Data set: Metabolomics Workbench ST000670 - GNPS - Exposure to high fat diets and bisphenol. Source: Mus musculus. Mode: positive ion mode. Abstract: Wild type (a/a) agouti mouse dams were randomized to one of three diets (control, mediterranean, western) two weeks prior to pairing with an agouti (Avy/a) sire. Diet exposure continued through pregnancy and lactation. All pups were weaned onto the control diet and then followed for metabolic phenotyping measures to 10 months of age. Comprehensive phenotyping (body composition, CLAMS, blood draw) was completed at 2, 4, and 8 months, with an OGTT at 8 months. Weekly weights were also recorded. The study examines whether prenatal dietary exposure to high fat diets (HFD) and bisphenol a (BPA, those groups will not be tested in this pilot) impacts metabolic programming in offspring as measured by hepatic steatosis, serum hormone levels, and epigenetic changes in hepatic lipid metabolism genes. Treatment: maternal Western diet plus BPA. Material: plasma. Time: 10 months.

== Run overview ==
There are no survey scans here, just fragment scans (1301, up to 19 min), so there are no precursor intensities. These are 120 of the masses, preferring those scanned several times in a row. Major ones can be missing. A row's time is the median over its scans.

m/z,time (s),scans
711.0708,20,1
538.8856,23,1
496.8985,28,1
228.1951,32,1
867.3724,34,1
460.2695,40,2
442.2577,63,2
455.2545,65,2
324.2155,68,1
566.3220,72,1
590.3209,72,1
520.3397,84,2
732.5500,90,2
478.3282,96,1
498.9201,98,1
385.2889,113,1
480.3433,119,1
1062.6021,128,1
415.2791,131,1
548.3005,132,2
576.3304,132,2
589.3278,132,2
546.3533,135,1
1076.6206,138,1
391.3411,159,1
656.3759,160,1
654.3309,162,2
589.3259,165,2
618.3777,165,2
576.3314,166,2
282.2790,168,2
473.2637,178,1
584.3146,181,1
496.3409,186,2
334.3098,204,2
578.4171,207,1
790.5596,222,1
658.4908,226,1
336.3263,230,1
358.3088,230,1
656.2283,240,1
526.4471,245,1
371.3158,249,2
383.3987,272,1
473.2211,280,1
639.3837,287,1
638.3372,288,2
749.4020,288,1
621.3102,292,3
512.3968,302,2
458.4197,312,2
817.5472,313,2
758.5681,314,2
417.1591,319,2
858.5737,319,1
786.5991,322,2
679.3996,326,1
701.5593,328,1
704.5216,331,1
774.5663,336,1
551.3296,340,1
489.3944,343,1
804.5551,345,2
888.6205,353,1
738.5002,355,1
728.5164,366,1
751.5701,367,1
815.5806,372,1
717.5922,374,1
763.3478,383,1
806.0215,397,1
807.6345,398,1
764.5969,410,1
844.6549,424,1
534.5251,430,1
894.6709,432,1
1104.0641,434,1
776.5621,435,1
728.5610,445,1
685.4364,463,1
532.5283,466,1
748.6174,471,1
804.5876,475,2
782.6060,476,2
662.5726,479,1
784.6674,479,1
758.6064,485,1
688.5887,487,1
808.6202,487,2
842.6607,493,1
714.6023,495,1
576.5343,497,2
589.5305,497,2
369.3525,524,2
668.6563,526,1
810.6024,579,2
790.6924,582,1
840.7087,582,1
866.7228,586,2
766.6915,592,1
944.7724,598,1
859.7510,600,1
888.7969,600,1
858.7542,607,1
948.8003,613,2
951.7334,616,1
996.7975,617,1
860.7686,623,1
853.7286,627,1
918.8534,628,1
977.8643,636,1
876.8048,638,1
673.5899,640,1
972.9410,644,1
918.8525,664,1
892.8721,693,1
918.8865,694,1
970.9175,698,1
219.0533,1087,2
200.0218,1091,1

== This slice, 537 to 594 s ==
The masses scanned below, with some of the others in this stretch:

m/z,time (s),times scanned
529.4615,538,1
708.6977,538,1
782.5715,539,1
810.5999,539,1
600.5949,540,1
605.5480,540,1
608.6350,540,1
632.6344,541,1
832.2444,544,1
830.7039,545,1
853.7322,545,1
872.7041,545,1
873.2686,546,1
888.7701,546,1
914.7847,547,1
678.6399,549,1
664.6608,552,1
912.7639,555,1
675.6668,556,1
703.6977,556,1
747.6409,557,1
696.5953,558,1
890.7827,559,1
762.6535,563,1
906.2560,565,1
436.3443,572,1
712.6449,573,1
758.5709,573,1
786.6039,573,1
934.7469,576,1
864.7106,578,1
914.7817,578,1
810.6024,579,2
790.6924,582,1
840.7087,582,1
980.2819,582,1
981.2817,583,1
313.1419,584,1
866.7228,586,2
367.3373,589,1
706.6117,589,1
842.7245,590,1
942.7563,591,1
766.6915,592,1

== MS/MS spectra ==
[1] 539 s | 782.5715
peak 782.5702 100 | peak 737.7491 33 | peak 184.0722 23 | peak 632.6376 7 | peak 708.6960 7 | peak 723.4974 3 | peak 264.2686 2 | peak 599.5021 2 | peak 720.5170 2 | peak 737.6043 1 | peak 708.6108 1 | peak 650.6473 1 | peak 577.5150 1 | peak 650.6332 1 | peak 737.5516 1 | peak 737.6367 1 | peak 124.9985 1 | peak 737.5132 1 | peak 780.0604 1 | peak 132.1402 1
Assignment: The ion is C44H81NO8P+.

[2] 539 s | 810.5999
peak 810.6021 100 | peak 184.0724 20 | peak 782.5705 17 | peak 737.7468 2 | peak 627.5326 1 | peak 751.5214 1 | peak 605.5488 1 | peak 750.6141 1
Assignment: Ion C46H85NO8P+, likely [M+H]+ of C46H84NO8P; structure open. Class: Glycerophospholipids.
Peak formulas, by exact mass: 184.0724: C5H15NO4P+; 627.5326: C41H71O4+; 782.5705: C44H81NO8P+ (C2H4 lost); 810.6021: C46H85NO8P+ precursor

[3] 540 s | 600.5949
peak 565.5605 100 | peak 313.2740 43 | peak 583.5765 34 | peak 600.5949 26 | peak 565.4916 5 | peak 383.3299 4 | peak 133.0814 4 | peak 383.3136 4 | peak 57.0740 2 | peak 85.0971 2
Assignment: Best ion formula, uncertain: C37H78NO4+. A better scan would help confirm this.

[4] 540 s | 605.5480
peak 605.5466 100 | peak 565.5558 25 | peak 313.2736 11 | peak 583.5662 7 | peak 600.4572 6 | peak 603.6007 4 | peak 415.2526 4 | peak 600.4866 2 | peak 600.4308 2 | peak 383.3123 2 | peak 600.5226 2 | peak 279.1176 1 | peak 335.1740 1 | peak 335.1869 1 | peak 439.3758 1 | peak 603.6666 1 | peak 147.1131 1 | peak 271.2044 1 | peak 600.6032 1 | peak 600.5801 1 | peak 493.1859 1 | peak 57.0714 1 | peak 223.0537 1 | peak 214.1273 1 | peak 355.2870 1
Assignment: Best ion formula, uncertain: C37H74NaO4+. Another ion of the same compound would help confirm this.
Peak formulas, by exact mass: 313.2736: C19H37O3+; 383.3123: C21H44NaO4+; 565.5558: C37H73O3+ (HNaO lost); 605.5466: C37H74NaO4+ precursor

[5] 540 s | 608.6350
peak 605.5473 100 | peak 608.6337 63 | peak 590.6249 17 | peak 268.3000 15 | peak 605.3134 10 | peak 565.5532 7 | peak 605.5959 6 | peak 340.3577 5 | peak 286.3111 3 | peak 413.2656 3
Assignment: The ion is C40H82NO2+. A better scan would help confirm this.

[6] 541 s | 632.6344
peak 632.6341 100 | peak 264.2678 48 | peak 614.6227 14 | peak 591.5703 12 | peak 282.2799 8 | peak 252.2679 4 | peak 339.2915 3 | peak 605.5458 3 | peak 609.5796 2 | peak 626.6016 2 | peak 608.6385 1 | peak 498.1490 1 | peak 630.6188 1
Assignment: The ion is C42H82NO2+. Class: Sphingolipids.
Peak formulas, by exact mass: 252.2679: C17H34N+; 264.2678: C18H34N+; 282.2799: C18H36NO+; 614.6227: C42H80NO+ (H2O lost); 632.6341: C42H82NO2+ precursor

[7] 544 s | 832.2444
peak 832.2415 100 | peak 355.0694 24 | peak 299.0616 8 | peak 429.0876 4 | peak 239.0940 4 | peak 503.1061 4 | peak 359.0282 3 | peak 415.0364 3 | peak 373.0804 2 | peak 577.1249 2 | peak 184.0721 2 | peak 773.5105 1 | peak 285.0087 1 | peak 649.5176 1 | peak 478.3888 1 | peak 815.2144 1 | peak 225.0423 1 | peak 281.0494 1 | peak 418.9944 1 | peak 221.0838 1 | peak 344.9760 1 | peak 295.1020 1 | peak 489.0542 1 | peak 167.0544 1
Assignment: Likely siloxane background ion.

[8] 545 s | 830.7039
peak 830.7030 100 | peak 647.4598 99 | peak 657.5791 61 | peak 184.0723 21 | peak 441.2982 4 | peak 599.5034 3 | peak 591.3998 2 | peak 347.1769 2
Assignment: Best ion formula, uncertain: C48H97NO7P+.

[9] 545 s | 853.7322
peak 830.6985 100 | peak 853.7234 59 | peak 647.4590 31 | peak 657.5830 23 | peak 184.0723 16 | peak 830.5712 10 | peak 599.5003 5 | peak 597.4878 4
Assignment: Best ion formula, uncertain: C55H97O6+. A better scan would help confirm this. Some main peaks are unassigned, so the spectrum may be mixed.

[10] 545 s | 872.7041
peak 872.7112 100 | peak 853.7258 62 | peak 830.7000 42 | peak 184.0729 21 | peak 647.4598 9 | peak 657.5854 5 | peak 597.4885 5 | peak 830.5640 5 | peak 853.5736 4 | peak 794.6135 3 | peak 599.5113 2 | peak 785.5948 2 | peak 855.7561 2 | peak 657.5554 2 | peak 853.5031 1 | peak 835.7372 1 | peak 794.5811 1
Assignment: Best ion formula, uncertain: C50H99NO8P+. A better scan would help confirm this.

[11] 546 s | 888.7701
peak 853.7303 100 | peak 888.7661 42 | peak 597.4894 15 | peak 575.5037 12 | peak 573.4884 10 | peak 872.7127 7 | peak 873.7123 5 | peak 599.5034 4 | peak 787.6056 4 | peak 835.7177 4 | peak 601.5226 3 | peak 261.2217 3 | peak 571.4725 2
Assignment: Ion C55H102NO7+, likely [M+NH4]+ of C55H98O7; structure open. Class: Glycerolipids.
Peak formulas, by exact mass: 573.4884: C37H65O4+; 575.5037: C37H67O4+; 599.5034: C39H67O4+; 853.7303: C55H97O6+ (H2O + NH3 lost); 888.7661: C55H102NO7+ precursor

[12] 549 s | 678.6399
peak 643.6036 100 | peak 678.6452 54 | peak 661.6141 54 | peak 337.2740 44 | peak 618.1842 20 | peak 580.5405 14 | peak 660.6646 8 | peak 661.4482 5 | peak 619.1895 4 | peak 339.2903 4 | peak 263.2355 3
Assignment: Ion C43H84NO4+, likely [M+NH4]+ of C43H80O4; structure open.
Peak formulas, by exact mass: 337.2740: C21H37O3+; 339.2903: C21H39O3+; 643.6036: C43H79O3+ (H2O + NH3 lost); 661.6141: C43H81O4+ (NH3 lost); 678.6452: C43H84NO4+ precursor

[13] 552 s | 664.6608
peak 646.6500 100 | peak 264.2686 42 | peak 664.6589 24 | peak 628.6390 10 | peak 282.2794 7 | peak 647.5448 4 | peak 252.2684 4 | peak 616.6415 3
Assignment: Level 3: Cer 18:1;O2/25:0 | C43H85NO3 | [M+H]+.
Peak formulas, by exact mass: 264.2686: C18H34N+; 282.2794: C18H36NO+; 628.6390: C43H82NO+ (2 H2O lost); 646.6500: C43H84NO2+ (H2O lost); 664.6589: C43H86NO3+ precursor

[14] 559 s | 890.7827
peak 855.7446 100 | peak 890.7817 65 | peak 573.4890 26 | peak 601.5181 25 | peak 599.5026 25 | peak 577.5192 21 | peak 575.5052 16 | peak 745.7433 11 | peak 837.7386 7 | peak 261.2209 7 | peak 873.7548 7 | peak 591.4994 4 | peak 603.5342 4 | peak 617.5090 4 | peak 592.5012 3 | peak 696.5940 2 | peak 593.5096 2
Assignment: Ion C55H104NO7+, likely [M+NH4]+ of C55H100O7; structure open. Class: Glycerolipids.
Peak formulas, by exact mass: 261.2209: C18H29O+; 573.4890: C37H65O4+; 575.5052: C37H67O4+; 577.5192: C37H69O4+; 591.4994: C37H67O5+; 601.5181: C39H69O4+; 745.7433: C50H97O3+; 837.7386: C55H97O5+ (2 H2O + NH3 lost); 855.7446: C55H99O6+ (H2O + NH3 lost); 873.7548: C55H101O7+ (NH3 lost); 890.7817: C55H104NO7+ precursor

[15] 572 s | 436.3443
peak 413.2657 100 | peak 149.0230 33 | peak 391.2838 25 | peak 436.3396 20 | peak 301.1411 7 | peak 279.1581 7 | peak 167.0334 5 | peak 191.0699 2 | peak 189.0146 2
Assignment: The ion is C26H46NO4+. A better scan would help confirm this. Some main peaks are unassigned, so the spectrum may be mixed.

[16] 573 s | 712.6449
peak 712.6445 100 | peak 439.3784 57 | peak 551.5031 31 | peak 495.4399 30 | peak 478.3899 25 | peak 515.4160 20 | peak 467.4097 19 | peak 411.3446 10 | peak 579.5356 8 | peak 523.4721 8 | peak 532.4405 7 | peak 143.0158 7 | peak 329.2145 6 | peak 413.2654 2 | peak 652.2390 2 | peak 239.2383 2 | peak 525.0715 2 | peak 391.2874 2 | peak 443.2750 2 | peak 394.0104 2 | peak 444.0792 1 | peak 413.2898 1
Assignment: The ion is C43H86NO6+.
Peak formulas, by exact mass: 411.3446: C25H47O4+; 439.3784: C27H51O4+; 467.4097: C29H55O4+; 495.4399: C31H59O4+; 523.4721: C33H63O4+; 551.5031: C35H67O4+; 579.5356: C37H71O4+; 712.6445: C43H86NO6+ precursor

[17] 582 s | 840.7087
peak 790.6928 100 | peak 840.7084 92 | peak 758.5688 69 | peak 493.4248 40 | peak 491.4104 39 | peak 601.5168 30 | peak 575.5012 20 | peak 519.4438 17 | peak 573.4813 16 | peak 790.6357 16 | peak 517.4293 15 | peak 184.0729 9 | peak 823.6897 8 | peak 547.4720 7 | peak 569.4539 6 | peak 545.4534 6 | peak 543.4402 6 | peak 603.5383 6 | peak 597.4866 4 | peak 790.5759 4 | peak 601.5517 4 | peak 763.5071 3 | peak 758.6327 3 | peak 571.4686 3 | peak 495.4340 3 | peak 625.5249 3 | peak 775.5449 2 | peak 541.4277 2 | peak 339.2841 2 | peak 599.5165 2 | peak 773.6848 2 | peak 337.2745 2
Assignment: The ion is C53H94NO6+. Class: Glycerolipids.
Peak formulas, by exact mass: 491.4104: C31H55O4+; 493.4248: C31H57O4+; 517.4293: C33H57O4+; 543.4402: C35H59O4+; 545.4534: C35H61O4+; 547.4720: C35H63O4+; 569.4539: C37H61O4+; 575.5012: C37H67O4+; 597.4866: C39H65O4+; 601.5168: C39H69O4+; 790.6928: C49H92NO6+ (C4H2 lost); 840.7084: C53H94NO6+ precursor

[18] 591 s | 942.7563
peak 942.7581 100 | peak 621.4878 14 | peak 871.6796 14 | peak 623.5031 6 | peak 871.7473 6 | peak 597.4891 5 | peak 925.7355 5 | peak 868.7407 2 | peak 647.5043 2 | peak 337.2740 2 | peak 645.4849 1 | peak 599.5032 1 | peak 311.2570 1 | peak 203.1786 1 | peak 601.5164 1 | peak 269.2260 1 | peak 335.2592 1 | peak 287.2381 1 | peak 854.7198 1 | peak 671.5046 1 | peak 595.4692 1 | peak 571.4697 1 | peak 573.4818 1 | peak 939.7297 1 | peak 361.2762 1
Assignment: The ion is C61H100NO6+.
Peak formulas, by exact mass: 203.1786: C15H23+; 269.2260: C20H29+; 287.2381: C20H31O+; 311.2570: C19H35O3+; 335.2592: C21H35O3+; 337.2740: C21H37O3+; 571.4697: C37H63O4+; 595.4692: C39H63O4+; 597.4891: C39H65O4+; 599.5032: C39H67O4+; 601.5164: C39H69O4+; 621.4878: C41H65O4+; 623.5031: C41H67O4+; 645.4849: C43H65O4+; 647.5043: C43H67O4+; 671.5046: C45H67O4+; 871.6796: C57H91O6+ (C4H9N lost); 871.7473: C58H97NO4+•; 925.7355: C61H97O6+ (NH3 lost); 942.7581: C61H100NO6+ precursor

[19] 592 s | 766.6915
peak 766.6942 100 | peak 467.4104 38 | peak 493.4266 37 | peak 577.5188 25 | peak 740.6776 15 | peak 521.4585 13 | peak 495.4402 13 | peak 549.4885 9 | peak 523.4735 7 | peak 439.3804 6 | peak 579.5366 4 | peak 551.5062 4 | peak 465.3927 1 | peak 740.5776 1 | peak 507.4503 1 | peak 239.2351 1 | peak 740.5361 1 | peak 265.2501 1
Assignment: The ion is C47H92NO6+. Class: Glycerolipids.
Peak formulas, by exact mass: 439.3804: C27H51O4+; 467.4104: C29H55O4+; 493.4266: C31H57O4+; 495.4402: C31H59O4+; 521.4585: C33H61O4+; 523.4735: C33H63O4+; 549.4885: C35H65O4+; 551.5062: C35H67O4+; 577.5188: C37H69O4+; 579.5366: C37H71O4+; 740.6776: C45H90NO6+ (C2H2 lost); 766.6942: C47H92NO6+ precursor

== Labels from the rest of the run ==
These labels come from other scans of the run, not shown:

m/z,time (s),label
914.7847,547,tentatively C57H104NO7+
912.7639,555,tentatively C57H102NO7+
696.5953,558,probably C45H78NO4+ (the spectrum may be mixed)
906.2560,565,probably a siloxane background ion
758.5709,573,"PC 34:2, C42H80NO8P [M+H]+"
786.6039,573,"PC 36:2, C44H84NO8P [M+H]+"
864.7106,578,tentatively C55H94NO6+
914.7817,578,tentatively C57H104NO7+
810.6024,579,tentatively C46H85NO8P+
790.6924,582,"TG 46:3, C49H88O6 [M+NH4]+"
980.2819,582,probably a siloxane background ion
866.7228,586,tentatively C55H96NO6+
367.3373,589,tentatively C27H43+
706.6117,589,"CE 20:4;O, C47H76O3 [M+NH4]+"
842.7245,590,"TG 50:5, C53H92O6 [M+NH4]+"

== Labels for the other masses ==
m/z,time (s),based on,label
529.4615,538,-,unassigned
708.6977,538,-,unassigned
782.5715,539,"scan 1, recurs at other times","probably C44H81NO8P+ (perhaps background, or a peak's tail)"
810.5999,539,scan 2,probably C46H84NO8P [M+H]+
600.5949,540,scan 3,tentatively C37H78NO4+
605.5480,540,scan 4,tentatively C37H74NaO4+
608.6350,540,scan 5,probably C40H82NO2+
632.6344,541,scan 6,C42H82NO2+
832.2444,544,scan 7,probably a siloxane background ion
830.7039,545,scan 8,tentatively C48H97NO7P+
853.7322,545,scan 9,tentatively C55H97O6+ (the spectrum may be mixed)
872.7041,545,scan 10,tentatively C50H99NO8P+
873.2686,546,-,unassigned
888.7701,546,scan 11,probably C55H98O7 [M+NH4]+
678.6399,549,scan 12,probably C43H80O4 [M+NH4]+
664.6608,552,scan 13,"Cer 18:1;O2/25:0, C43H85NO3 [M+H]+"
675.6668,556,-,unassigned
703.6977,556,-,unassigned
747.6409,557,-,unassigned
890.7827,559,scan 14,probably C55H100O7 [M+NH4]+
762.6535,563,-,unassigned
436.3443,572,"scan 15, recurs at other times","probably C26H46NO4+ (the spectrum may be mixed) (perhaps background, or a peak's tail)"
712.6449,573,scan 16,C43H86NO6+
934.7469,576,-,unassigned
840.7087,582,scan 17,C53H94NO6+
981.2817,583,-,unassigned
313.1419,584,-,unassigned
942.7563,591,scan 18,C61H100NO6+
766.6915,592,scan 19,C47H92NO6+